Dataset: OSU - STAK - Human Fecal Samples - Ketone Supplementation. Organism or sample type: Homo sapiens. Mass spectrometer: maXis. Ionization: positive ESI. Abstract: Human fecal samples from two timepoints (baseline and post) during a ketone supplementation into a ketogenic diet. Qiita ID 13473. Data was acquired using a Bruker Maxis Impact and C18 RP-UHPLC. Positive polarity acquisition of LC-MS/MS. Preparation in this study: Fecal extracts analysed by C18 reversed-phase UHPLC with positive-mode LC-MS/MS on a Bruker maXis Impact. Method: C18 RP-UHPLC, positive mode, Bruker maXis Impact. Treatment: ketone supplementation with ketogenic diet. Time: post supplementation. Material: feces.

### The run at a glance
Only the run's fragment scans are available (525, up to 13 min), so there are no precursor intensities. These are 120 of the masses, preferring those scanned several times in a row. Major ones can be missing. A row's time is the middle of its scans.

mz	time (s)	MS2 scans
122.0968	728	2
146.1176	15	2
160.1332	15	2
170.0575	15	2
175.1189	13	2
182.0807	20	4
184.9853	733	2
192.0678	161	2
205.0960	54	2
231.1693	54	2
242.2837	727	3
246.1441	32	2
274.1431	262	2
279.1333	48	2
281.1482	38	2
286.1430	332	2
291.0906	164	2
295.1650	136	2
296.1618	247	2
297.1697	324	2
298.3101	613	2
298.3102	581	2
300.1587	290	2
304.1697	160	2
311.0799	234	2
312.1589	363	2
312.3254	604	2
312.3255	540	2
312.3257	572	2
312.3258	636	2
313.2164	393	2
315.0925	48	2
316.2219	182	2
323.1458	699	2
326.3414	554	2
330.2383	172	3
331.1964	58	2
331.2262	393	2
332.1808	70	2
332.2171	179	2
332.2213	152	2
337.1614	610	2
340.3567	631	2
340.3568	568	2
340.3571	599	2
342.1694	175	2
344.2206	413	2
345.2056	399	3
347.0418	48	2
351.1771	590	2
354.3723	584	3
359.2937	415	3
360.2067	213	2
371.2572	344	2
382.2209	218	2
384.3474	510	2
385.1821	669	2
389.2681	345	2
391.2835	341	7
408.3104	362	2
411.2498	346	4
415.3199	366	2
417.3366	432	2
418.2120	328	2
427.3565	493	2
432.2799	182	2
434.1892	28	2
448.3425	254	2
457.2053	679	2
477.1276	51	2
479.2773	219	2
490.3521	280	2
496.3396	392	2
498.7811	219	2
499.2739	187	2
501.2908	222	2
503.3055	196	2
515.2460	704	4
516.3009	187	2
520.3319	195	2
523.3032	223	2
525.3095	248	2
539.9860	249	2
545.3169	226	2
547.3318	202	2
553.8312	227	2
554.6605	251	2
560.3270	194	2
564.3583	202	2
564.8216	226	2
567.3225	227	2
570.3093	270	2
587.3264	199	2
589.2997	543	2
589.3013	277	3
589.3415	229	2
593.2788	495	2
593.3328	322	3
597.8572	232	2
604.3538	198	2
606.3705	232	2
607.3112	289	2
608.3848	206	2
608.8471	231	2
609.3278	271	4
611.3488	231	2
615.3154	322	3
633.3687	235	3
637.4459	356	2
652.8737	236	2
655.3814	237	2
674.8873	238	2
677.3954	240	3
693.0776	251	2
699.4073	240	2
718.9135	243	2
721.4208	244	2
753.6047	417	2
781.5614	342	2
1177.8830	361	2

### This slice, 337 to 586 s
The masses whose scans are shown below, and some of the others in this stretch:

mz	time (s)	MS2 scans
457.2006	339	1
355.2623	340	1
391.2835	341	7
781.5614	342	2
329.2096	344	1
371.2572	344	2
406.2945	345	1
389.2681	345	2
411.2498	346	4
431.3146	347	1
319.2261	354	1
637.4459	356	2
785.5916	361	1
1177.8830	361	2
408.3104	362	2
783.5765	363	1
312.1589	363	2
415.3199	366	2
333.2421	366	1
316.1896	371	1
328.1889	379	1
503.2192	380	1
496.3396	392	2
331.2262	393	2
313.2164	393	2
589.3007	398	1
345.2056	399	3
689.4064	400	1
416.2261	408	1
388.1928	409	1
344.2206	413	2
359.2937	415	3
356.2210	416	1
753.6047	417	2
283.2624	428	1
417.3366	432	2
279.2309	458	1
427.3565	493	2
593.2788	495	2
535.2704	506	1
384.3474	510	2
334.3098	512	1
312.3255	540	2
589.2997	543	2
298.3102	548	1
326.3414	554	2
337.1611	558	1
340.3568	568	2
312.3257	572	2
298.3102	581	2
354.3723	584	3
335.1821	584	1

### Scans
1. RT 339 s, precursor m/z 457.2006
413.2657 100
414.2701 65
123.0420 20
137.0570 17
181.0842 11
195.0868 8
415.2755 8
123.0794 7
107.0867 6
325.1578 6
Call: No annotation.

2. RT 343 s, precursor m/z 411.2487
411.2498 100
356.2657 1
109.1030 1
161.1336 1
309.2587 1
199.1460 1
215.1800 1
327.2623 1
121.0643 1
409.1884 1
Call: Composition C24H36NaO4+; not identified further. A better scan would help confirm this.

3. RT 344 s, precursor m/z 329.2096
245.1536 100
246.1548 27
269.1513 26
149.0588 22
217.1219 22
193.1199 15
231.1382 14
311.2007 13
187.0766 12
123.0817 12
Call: Tentative composition C21H29O3+. A better scan would help confirm this. Confidence 0.90.
Peak assignments: 311.2007 C21H27O2+ (loss of H2O); 245.1536 C16H21O2+ (loss of C5H8O); 231.1382 C15H19O2+ (loss of C6H10O); 217.1219 C14H17O2+; 149.0588 C9H9O2+

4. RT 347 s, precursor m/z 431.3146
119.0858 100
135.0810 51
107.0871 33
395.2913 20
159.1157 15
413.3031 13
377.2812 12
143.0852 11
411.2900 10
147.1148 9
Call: Composition C27H43O4+; not identified further. Confidence 0.98. Class: Steroids and steroid derivatives. A better scan would help confirm this.
Peak assignments: 413.3031 C27H41O3+ (loss of H2O); 159.1157 C12H15+; 143.0852 C11H11+; 135.0810 C9H11O+; 119.0858 C9H11+
Structure candidates, most likely first: 0.12 CC(CCCC(C)C1CCC2C3C(O)CC4CC(O)C(O)CC4(C)C3CC(O)C12C)C(=O)O as [M+H-2H2O]+; 0.05 CC1=C(CCC(C)CO)OC2CC3C4CCC5CC(O)CCC5(C)C4CC(=O)C3(C)C12 as [M+H]+; 0.83 something else

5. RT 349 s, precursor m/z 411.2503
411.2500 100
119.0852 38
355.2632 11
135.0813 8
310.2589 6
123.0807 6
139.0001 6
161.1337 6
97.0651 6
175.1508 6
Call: Tentative composition C24H36NaO4+. A better scan would help confirm this. Confidence 0.78.
Peak assignments: 411.2500 precursor; 139.0001 C4H4NaO4+; 135.0813 C9H11O+; 123.0807 C8H11O+; 119.0852 C9H11+; 97.0651 C6H9O+

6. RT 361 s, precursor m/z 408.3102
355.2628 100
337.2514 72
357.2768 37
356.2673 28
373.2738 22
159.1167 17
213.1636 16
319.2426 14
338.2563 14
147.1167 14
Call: [M+NH4]+ of C24H38O4; a weak lead is 7alpha-hydroxy-3-oxo-5beta-cholan-24-oate, CC(CCC(=O)O)C1CCC2C3C(O)CC4CC(=O)CCC4(C)C3CCC12C or something close to it. Confidence 0.67. Class: Steroids and steroid derivatives.
Peak assignments: 373.2738 C24H37O3+ (loss of H2O + NH3); 355.2628 C24H35O2+ (loss of 2 H2O + NH3); 337.2514 C24H33O+; 319.2426 C24H31+; 213.1636 C16H21+; 159.1167 C12H15+; 147.1167 C11H15+
Structure candidates for C24H38O4 [M+NH4]+, most likely first: 0.41 7alpha-hydroxy-3-oxo-5beta-cholan-24-oate, CC(CCC(=O)O)C1CCC2C3C(O)CC4CC(=O)CCC4(C)C3CCC12C; 0.24 12alpha-hydroxy-3-oxo-5beta-cholan-24-oate, CC(CCC(=O)O)C1CCC2C3CCC4CC(=O)CCC4(C)C3CC(O)C12C; 0.06 3beta-Hydroxy-11-oxo-5beta-cholan-24-oic Acid, CC(CCC(=O)O)C1CCC2C3CCC4CC(O)CCC4(C)C3C(=O)CC12C; 0.05 CC(CCC(=O)O)C1CCC2C3CC(=O)C4CC(O)CCC4(C)C3CCC12C; 0.24 something else

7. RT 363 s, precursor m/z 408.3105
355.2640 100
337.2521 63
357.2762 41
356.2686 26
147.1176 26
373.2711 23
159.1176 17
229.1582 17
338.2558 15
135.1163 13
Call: By mass alone: 135.1163 C10H15+.

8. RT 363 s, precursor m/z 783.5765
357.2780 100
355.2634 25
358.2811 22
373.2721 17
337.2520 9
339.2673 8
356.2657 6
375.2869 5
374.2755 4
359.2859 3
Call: [M+H]+ of C48H78O8; a weak lead is CC(CCC(=O)O)C1CCC2C3C(O)CC4CC(OC(=O)CCC(C)C5CCC6C7C(O)CC8CC(O)CCC8(C)C7CC(O)C56C)CCC4(C)C3CCC12C or something close to it. Confidence 0.52.
Peak assignments: 375.2869 C24H39O3+; 373.2721 C24H37O3+; 357.2780 C24H37O2+; 355.2634 C24H35O2+; 339.2673 C24H35O+; 337.2520 C24H33O+
Structure candidates for C48H78O8 [M+H]+, most likely first: 0.38 CC(CCC(=O)O)C1CCC2C3C(O)CC4CC(OC(=O)CCC(C)C5CCC6C7C(O)CC8CC(O)CCC8(C)C7CC(O)C56C)CCC4(C)C3CCC12C; 0.10 CC(CCC(=O)OC1CCC2(C)C(C1)CC(O)C1C2CC(O)C2(C)C(C(C)CCC(=O)O)CCC12)C1CCC2C3CCC4CC(O)CCC4(C)C3CC(O)C12C; 0.07 CC(CCC(=O)OC1CCC2(C)C(C1)CC(O)C1C2CC(O)C2(C)C(C(C)CCC(=O)O)CCC12)C1CCC2C3C(O)CC4CC(O)CCC4(C)C3CCC12C; 0.45 something else

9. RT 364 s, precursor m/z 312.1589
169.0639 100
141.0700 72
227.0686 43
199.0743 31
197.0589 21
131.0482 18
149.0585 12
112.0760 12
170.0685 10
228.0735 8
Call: [M+H]+ of C19H21NO3, probably Piperettine, O=C(C=CC=CC=Cc1ccc2c(c1)OCO2)N1CCCCC1. Confidence 0.71. Class: Benzodioxoles.
Peak assignments: 199.0743 C13H11O2+ (*C=CC=CC=Cc1ccc2c(c1)OCO2); 197.0589 C13H9O2+; 169.0639 C12H9O+; 141.0700 C11H9+; 131.0482 C9H7O+; 112.0760 C6H10NO+ (*C(=O)N1CCCCC1)
Structure candidates for C19H21NO3 [M+H]+, most likely first: 0.71 Piperettine, O=C(C=CC=CC=Cc1ccc2c(c1)OCO2)N1CCCCC1; 0.29 something else

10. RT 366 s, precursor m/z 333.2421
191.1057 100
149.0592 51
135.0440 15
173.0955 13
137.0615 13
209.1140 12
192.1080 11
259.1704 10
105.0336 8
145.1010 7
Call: Likely formula C21H32O3 ([M+H]+, ion C21H33O3+). Confidence 0.75.
Peak assignments: 259.1704 C17H23O2+ (loss of C4H10O); 191.1057 C12H15O2+; 173.0955 C12H13O+; 149.0592 C9H9O2+; 145.1010 C11H13+; 135.0440 C8H7O2+; 105.0336 C7H5O+
Structure candidates for C21H32O3 [M+H]+, most likely first: 0.09 CCC(O)CCc1cc(O)c(CC=C(C)CCC=C(C)C)c(O)c1 (in silico); 0.05 CC(C)=CCCC(C)=CCc1c(O)cc(CCCCCO)cc1O; 0.03 CCC(O)CCc1cc(O)c2c(c1)OC1(C)CCCC(C)(C)C1C2 (in silico); 0.83 something else

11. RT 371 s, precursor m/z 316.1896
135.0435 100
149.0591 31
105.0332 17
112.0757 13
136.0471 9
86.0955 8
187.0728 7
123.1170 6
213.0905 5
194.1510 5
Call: [M+H]+ of C19H25NO3, probably piperettine, O=C(CCCCC=Cc1ccc2c(c1)OCO2)N1CCCCC1. Confidence 0.77. Class: Benzodioxoles.
Peak assignments: 213.0905 C14H13O2+; 149.0591 C9H9O2+ (*C=Cc1ccc2c(c1)OCO2); 135.0435 C8H7O2+; 123.1170 C9H15+; 112.0757 C6H10NO+ (*C(=O)N1CCCCC1); 105.0332 C7H5O+; 86.0955 C5H12N+ (*N1CCCCC1)
Structure candidates for C19H25NO3 [M+H]+, most likely first: 0.77 piperettine, O=C(CCCCC=Cc1ccc2c(c1)OCO2)N1CCCCC1; 0.23 something else

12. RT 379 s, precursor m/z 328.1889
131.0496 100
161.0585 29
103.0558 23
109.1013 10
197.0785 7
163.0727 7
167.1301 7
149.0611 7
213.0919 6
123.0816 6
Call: Composition C20H26NO3+; not identified further. A better scan would help confirm this. Confidence 0.92.
Peak assignments: 213.0919 C14H13O2+; 131.0496 C9H7O+; 109.1013 C8H13+

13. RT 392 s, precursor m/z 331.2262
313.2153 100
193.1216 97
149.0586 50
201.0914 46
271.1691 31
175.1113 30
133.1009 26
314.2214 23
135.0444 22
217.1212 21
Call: [M+H]+ of C21H30O3; a weak lead is 11-Hydroxy-THC, CCCCCc1cc(O)c2c(c1)OC(C)(C)C1CCC(CO)=CC21 or something close to it. Confidence 0.68.
Peak assignments: 313.2153 C21H29O2+ (loss of H2O); 271.1691 C18H23O2+ (loss of C3H8O); 217.1212 C14H17O2+; 201.0914 C13H13O2+; 193.1216 C12H17O2+; 175.1113 C12H15O+; 149.0586 C9H9O2+; 135.0444 C8H7O2+; 133.1009 C10H13+
Structure candidates for C21H30O3 [M+H]+, most likely first: 0.36 11-Hydroxy-THC, CCCCCc1cc(O)c2c(c1)OC(C)(C)C1CCC(CO)=CC21; 0.18 7-Hydroxycannabidiol, C=C(C)C1CCC(CO)=CC1c1c(O)cc(CCCCC)cc1O; 0.11 8-Hydroxy-delta-9-THC, CCCCCc1cc(O)c2c(c1)OC(C)(C)C1CC(O)C(C)=CC21; 0.09 6beta-hydroxycannabidiol, C=C(C)C1CC(O)C(C)=CC1c1c(O)cc(CCCCC)cc1O; 0.04 CCCCCc1cc(O)c2c(c1)OC(C)(C)C1CC=C(C)C(O)C21; 0.22 something else

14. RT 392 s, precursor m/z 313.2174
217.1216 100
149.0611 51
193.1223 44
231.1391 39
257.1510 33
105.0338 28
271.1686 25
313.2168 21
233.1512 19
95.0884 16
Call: Elutes with scan 13, and together they fit one molecule, C21H30O3, as [M+H]+ there and [M+H-H2O]+ here. The ion is then C21H29O2+.

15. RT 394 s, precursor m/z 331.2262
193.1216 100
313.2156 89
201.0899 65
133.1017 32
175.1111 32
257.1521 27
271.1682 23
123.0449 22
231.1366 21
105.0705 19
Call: [M+H]+ of C21H30O3; a weak lead is 11-Hydroxy-THC, CCCCCc1cc(O)c2c(c1)OC(C)(C)C1CCC(CO)=CC21 or something close to it. Confidence 0.68.
Peak assignments: 313.2156 C21H29O2+ (loss of H2O); 271.1682 C18H23O2+ (loss of C3H8O); 257.1521 C17H21O2+ (loss of C4H10O); 231.1366 C15H19O2+; 201.0899 C13H13O2+; 193.1216 C12H17O2+; 175.1111 C12H15O+; 133.1017 C10H13+; 123.0449 C7H7O2+; 105.0705 C8H9+
Structure candidates for C21H30O3 [M+H]+, most likely first: 0.37 11-Hydroxy-THC, CCCCCc1cc(O)c2c(c1)OC(C)(C)C1CCC(CO)=CC21; 0.18 7-Hydroxycannabidiol, C=C(C)C1CCC(CO)=CC1c1c(O)cc(CCCCC)cc1O; 0.11 8-Hydroxy-delta-9-THC, CCCCCc1cc(O)c2c(c1)OC(C)(C)C1CC(O)C(C)=CC21; 0.09 6beta-hydroxycannabidiol, C=C(C)C1CC(O)C(C)=CC1c1c(O)cc(CCCCC)cc1O; 0.04 CCCCCc1cc(O)c2c(c1)OC(C)(C)C1CC=C(C)C(O)C21; 0.21 something else

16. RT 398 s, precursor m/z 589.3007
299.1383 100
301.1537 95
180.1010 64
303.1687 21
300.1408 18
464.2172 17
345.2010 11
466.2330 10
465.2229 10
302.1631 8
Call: [M+H]+ of C33H40N4O6; a weak lead is C=CC1=C(C)C(Cc2[nH]c(Cc3[nH]c(C=C4NC(=O)C(C)=C4CC)c(C)c3CCC(=O)O)c(CCC(=O)O)c2C)NC1=O or something close to it. Confidence 0.51. Class: Tetrapyrroles and derivatives.
Peak assignments: 466.2330 C26H32N3O5+; 465.2229 C26H31N3O5+•; 464.2172 C26H30N3O5+; 345.2010 C16H29N2O6+; 303.1687 C17H23N2O3+; 301.1537 C17H21N2O3+; 299.1383 C17H19N2O3+; 180.1010 C10H14NO2+

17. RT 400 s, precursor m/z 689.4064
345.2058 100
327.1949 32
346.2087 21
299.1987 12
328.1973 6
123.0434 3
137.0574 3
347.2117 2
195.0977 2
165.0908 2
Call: Possibly a dimer of the ion at 345.2058.

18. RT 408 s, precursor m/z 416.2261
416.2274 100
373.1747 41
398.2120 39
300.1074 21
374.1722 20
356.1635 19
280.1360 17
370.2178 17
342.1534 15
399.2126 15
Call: No annotation.

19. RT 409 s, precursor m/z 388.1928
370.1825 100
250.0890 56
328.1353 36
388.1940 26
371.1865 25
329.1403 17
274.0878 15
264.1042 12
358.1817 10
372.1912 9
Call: Tentative composition C22H30NO3S+. Confidence 0.64.
Peak assignments: 388.1940 precursor; 370.1825 C22H28NO2S+ (loss of H2O); 358.1817 C21H28NO2S+ (loss of CH2O); 328.1353 C19H22NO2S+ (loss of C3H8O); 274.0878 C15H16NO2S+; 264.1042 C14H18NO2S+; 250.0890 C13H16NO2S+

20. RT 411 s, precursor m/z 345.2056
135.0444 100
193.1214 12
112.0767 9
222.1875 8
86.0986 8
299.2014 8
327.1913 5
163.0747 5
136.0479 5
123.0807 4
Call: Likely formula C21H28O4 ([M+H]+, ion C21H29O4+). Confidence 0.77.
Peak assignments: 299.2014 C20H27O2+ (loss of CH2O2); 193.1214 C12H17O2+; 163.0747 C10H11O2+; 135.0444 C8H7O2+; 123.0807 C8H11O+

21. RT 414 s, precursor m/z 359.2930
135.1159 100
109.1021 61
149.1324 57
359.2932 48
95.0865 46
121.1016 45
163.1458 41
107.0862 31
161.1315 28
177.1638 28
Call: [M+H-H2O]+ of C24H40O3; best candidate, uncertain: Lithocholic acid, CC(CCC(=O)O)C1CCC2C3CCC4CC(O)CCC4(C)C3CCC12C. Confidence 0.59. Class: Steroids and steroid derivatives.
Peak assignments: 359.2932 precursor; 177.1638 C13H21+; 161.1315 C12H17+; 149.1324 C11H17+; 135.1159 C10H15+; 121.1016 C9H13+; 109.1021 C8H13+; 107.0862 C8H11+
Structure candidates for C24H40O3 [M+H-H2O]+, most likely first: 0.59 Lithocholic acid, CC(CCC(=O)O)C1CCC2C3CCC4CC(O)CCC4(C)C3CCC12C; 0.04 CC(CCC(=O)O)C1CCC2C3CCC4CCCC(O)C4(C)C3CCC12C; 0.03 7alpha-Hydroxy-5beta-cholan-24-oic Acid, CC(CCC(=O)O)C1CCC2C3C(O)CC4CCCCC4(C)C3CCC12C; 0.34 something else

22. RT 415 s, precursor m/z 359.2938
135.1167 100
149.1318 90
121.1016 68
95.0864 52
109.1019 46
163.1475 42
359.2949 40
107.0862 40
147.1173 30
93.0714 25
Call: [M+H-H2O]+ of C24H40O3; best candidate, uncertain: Lithocholic acid, CC(CCC(=O)O)C1CCC2C3CCC4CC(O)CCC4(C)C3CCC12C. Confidence 0.60. Class: Steroids and steroid derivatives.
Peak assignments: 359.2949 precursor; 163.1475 C12H19+; 149.1318 C11H17+; 147.1173 C11H15+; 135.1167 C10H15+; 121.1016 C9H13+; 109.1019 C8H13+; 107.0862 C8H11+; 95.0864 C7H11+
Structure candidates for C24H40O3 [M+H-H2O]+, most likely first: 0.60 Lithocholic acid, CC(CCC(=O)O)C1CCC2C3CCC4CC(O)CCC4(C)C3CCC12C; 0.04 CC(CCC(=O)O)C1CCC2C3CCC4CCCC(O)C4(C)C3CCC12C; 0.03 7alpha-Hydroxy-5beta-cholan-24-oic Acid, CC(CCC(=O)O)C1CCC2C3C(O)CC4CCCCC4(C)C3CCC12C; 0.33 something else

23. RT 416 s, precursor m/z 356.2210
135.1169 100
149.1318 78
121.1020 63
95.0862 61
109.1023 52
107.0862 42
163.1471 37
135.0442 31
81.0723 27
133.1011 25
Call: Tentative composition C22H30NO3+. A better scan would help confirm this. Confidence 0.85.
Peak assignments: 163.1471 C12H19+; 149.1318 C11H17+; 135.1169 C10H15+; 135.0442 C8H7O2+; 133.1011 C10H13+; 121.1020 C9H13+; 107.0862 C8H11+; 95.0862 C7H11+

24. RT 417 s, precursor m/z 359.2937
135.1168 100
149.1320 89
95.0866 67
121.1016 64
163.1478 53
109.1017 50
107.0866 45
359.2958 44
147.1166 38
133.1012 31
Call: [M+H-H2O]+ of C24H40O3; best candidate, uncertain: Lithocholic acid, CC(CCC(=O)O)C1CCC2C3CCC4CC(O)CCC4(C)C3CCC12C. Confidence 0.60. Class: Steroids and steroid derivatives.
Peak assignments: 359.2958 precursor; 163.1478 C12H19+; 149.1320 C11H17+; 147.1166 C11H15+; 135.1168 C10H15+; 133.1012 C10H13+; 121.1016 C9H13+; 109.1017 C8H13+
Structure candidates for C24H40O3 [M+H-H2O]+, most likely first: 0.60 Lithocholic acid, CC(CCC(=O)O)C1CCC2C3CCC4CC(O)CCC4(C)C3CCC12C; 0.04 CC(CCC(=O)O)C1CCC2C3CCC4CCCC(O)C4(C)C3CCC12C; 0.03 7alpha-Hydroxy-5beta-cholan-24-oic Acid, CC(CCC(=O)O)C1CCC2C3C(O)CC4CCCCC4(C)C3CCC12C; 0.33 something else

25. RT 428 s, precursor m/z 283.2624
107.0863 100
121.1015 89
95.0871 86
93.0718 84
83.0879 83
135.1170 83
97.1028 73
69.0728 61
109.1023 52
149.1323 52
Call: Composition C18H35O2+; not identified further. A better scan would help confirm this.

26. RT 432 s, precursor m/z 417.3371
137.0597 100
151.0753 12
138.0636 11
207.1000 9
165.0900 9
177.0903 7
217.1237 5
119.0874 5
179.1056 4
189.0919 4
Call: Tentative composition C27H45O3+. Confidence 0.88.
Peak assignments: 179.1056 C11H15O2+; 177.0903 C11H13O2+; 165.0900 C10H13O2+; 151.0753 C9H11O2+; 137.0597 C8H9O2+

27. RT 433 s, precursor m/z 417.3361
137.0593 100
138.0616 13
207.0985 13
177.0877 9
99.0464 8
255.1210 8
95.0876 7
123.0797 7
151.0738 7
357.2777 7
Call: Tentative composition C27H45O3+. A better scan would help confirm this. Confidence 0.80.
Peak assignments: 357.2777 C24H37O2+ (loss of C3H8O); 137.0593 C8H9O2+; 123.0797 C8H11O+

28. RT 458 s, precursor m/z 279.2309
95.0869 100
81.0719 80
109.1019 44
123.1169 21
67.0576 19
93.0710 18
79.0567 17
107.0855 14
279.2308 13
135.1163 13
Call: Composition C18H31O2+; not identified further.

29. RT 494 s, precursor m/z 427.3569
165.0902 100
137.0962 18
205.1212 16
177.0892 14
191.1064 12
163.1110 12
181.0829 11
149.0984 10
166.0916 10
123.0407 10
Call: Composition C29H47O2+; not identified further. A better scan would help confirm this. Confidence 0.95.
Peak assignments: 205.1212 C13H17O2+; 191.1064 C12H15O2+; 165.0902 C10H13O2+; 163.1110 C11H15O+; 137.0962 C9H13O+
Structure candidates for C29H46O2 [M+H]+, most likely first: 0.11 CC(C)=CCCC(C)=CCCC(C)CCCC1(C)CCc2c(C)c(O)c(C)c(C)c2O1; 0.08 Cc1c(C)c2c(c(C)c1O)CCC(C)(CCCC(C)CC=CC(C)C=CCC(C)C)O2; 0.03 CC(C)=CCCC(C)CCCC(C)=CCCC1(C)CCc2c(C)c(O)c(C)c(C)c2O1 (in silico); 0.78 something else

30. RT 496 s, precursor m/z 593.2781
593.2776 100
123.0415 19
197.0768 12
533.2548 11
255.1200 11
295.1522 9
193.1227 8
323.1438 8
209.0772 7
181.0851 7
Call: Unknown.

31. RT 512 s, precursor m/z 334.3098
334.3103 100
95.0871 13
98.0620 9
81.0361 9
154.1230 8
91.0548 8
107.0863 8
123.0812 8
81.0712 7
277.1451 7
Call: Tentative composition C22H40NO+.

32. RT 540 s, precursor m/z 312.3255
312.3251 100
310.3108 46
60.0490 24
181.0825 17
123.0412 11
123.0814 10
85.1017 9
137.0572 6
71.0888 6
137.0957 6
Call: Likely formula C20H41NO ([M+H]+, ion C20H42NO+).

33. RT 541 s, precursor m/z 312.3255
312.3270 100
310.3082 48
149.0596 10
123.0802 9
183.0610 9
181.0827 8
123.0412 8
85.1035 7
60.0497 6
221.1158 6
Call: Tentative composition C20H42NO+. A better scan would help confirm this.

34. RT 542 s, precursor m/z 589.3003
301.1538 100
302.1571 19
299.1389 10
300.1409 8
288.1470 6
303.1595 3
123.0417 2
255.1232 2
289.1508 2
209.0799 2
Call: Likely formula C33H40N4O6 ([M+H]+, ion C33H41N4O6+). Confidence 0.77. Class: Tetrapyrroles and derivatives.
Peak assignments: 301.1538 C17H21N2O3+; 299.1389 C17H19N2O3+
Structure candidates for C33H40N4O6 [M+H]+, most likely first: 0.25 CCC1=C(C)C(=Cc2[nH]c(Cc3[nH]c(C=C4NC(=O)C(CC)=C4C)c(C)c3CCC(=O)O)c(CCC(=O)O)c2C)NC1=O; 0.20 CCC1=C(C)C(=Cc2[nH]c(Cc3[nH]c(C=C4NC(=O)C(C)=C4CC)c(C)c3CCC(=O)O)c(CCC(=O)O)c2C)NC1=O; 0.06 CCC1=C(C)C(=O)N=C1Cc1[nH]c(Cc2[nH]c(CC3=NC(=O)C(C)=C3CC)c(C)c2CCC(=O)O)c(CCC(=O)O)c1C; 0.04 CCC1=C(C)C(=O)NC1=Cc1[nH]c(Cc2[nH]c(CC3=NC(=O)C(C)=C3CC)c(CCC(=O)O)c2C)c(C)c1CCC(=O)O; 0.45 something else

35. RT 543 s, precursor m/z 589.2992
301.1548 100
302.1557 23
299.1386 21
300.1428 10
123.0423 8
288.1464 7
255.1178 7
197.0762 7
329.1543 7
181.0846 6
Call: Likely formula C33H40N4O6 ([M+H]+, ion C33H41N4O6+). A better scan would help confirm this. Confidence 0.72.
Peak assignments: 329.1543 C23H21O2+; 301.1548 C17H21N2O3+; 299.1386 C17H19N2O3+; 255.1178 C20H15+; 197.0762 C5H13N2O6+
Structure candidates for C33H40N4O6 [M+H]+, most likely first: 0.18 CCC1=C(C)C(=Cc2[nH]c(Cc3[nH]c(C=C4NC(=O)C(CC)=C4C)c(C)c3CCC(=O)O)c(CCC(=O)O)c2C)NC1=O; 0.14 CCC1=C(C)C(=Cc2[nH]c(Cc3[nH]c(C=C4NC(=O)C(C)=C4CC)c(C)c3CCC(=O)O)c(CCC(=O)O)c2C)NC1=O; 0.05 CCC1=C(C)C(=O)N=C1Cc1[nH]c(Cc2[nH]c(CC3=NC(=O)C(C)=C3CC)c(C)c2CCC(=O)O)c(CCC(=O)O)c1C; 0.03 CCC1=C(C)C(=O)NC1=Cc1[nH]c(Cc2[nH]c(CC3=NC(=O)C(C)=C3CC)c(CCC(=O)O)c2C)c(C)c1CCC(=O)O; 0.60 something else

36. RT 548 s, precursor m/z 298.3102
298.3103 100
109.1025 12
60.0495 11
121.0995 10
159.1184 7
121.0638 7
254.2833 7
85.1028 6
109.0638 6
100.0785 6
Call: Composition C19H40NO+; not identified further. A better scan would help confirm this.

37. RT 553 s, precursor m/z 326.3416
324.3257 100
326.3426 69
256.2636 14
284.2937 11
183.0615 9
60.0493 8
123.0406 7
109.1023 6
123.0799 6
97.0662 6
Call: Tentative composition C21H44NO+.

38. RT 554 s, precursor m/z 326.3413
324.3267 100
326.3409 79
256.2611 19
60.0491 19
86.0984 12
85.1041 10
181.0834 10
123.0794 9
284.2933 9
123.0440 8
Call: Tentative composition C21H44NO+. A better scan would help confirm this.

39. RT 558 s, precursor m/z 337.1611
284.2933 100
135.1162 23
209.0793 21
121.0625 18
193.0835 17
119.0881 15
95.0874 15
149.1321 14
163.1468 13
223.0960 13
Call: By mass alone: 149.1321 C11H17+, 135.1162 C10H15+.

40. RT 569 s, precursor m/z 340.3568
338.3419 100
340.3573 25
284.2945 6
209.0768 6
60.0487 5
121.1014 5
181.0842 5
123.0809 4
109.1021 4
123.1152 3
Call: Composition C22H46NO+; not identified further.

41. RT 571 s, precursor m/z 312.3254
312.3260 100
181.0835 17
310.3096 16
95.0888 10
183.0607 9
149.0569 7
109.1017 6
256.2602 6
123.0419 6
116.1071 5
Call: Tentative composition C20H42NO+.

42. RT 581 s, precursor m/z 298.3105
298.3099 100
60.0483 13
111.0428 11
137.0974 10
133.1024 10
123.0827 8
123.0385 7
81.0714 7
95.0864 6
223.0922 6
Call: Tentative composition C19H40NO+.

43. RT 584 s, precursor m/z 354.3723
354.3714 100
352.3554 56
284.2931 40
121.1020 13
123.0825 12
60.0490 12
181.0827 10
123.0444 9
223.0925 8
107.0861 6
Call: Tentative composition C23H48NO+.

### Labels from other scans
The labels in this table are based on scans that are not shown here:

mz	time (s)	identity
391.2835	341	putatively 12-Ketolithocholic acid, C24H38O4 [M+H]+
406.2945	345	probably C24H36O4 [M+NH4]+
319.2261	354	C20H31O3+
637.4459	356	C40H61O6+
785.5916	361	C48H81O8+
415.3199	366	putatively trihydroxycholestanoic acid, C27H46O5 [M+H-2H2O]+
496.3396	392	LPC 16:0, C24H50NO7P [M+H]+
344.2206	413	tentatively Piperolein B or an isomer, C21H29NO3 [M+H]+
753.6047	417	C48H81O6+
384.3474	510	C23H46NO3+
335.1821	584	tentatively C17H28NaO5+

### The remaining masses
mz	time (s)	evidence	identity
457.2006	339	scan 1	unassigned
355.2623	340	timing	probably [M+H-2H2O]+ of the molecule that gives 391.2835 (putatively 12-Ketolithocholic acid)
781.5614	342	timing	probably [2M+H]+ of the molecule that gives 391.2835 (putatively 12-Ketolithocholic acid)
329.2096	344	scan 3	tentatively C21H29O3+
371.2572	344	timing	probably [M+H-H2O]+ of the molecule that gives 406.2945 (C24H36O4)
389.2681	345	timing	probably [M+H]+ of the molecule that gives 406.2945 (C24H36O4)
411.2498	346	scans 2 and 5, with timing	probably [M+Na]+ of the molecule that gives 406.2945 (C24H36O4)
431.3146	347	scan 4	probably C27H43O4+
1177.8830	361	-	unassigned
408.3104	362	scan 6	tentatively 7alpha-hydroxy-3-oxo-5beta-cholan-24-oate or an isomer, C24H38O4 [M+NH4]+
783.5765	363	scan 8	tentatively CC(CCC(=O)O)C1CCC2C3C(O)CC4CC(OC(=O)CCC(C)C5CCC6C7C(O)CC8CC(O)CCC8(C)C7CC(O)C56C)CCC4(C)C3CCC12C or an isomer, C48H78O8 [M+H]+
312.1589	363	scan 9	likely Piperettine, C19H21NO3 [M+H]+
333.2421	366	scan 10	probably C21H32O3 [M+H]+
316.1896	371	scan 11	likely piperettine, C19H25NO3 [M+H]+
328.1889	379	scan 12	probably C20H26NO3+
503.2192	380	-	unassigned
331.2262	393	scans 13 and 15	tentatively 11-Hydroxy-THC or an isomer, C21H30O3 [M+H]+
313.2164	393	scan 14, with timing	probably [M+H-H2O]+ of the molecule that gives 331.2262 (tentatively 11-Hydroxy-THC or an isomer)
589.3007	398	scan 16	tentatively C=CC1=C(C)C(Cc2[nH]c(Cc3[nH]c(C=C4NC(=O)C(C)=C4CC)c(C)c3CCC(=O)O)c(CCC(=O)O)c2C)NC1=O or an isomer, C33H40N4O6 [M+H]+
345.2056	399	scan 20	probably C21H28O4 [M+H]+
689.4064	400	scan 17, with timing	probably [2M+H]+ of the molecule that gives 345.2056 (C21H28O4)
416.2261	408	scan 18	unassigned
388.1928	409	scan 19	tentatively C22H30NO3S+
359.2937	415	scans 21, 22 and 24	tentatively Lithocholic acid, C24H40O3 [M+H-H2O]+
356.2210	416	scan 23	tentatively C22H30NO3+
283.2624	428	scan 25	probably C18H35O2+
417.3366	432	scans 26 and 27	tentatively C27H45O3+
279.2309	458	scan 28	probably C18H31O2+
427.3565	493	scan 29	probably C29H47O2+
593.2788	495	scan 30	unassigned
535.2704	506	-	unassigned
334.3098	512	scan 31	tentatively C22H40NO+
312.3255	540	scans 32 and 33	probably C20H41NO [M+H]+
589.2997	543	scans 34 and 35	probably C33H40N4O6 [M+H]+
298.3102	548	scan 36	probably C19H40NO+
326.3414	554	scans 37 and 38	tentatively C21H44NO+
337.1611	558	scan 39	unassigned
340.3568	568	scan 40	probably C22H46NO+
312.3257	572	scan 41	tentatively C20H42NO+
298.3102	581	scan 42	tentatively C19H40NO+
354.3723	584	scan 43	tentatively C23H48NO+

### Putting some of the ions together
- At 341 s, 3 masses probably come from one molecule, putatively 12-Ketolithocholic acid (C24H38O4): 391.2835 [M+H]+, 355.2623 [M+H-2H2O]+ and 781.5614 [2M+H]+.
- At 345 s, 4 masses probably come from one molecule, C24H36O4: 406.2945 [M+NH4]+, 389.2681 [M+H]+, 411.2498 [M+Na]+ and 371.2572 [M+H-H2O]+.
- At 393 s, 2 masses probably come from one molecule, tentatively 11-Hydroxy-THC or an isomer (C21H30O3): 331.2262 [M+H]+ and 313.2164 [M+H-H2O]+.
- At 399 s, 2 masses probably come from one molecule, C21H28O4: 345.2056 [M+H]+ and 689.4064 [2M+H]+.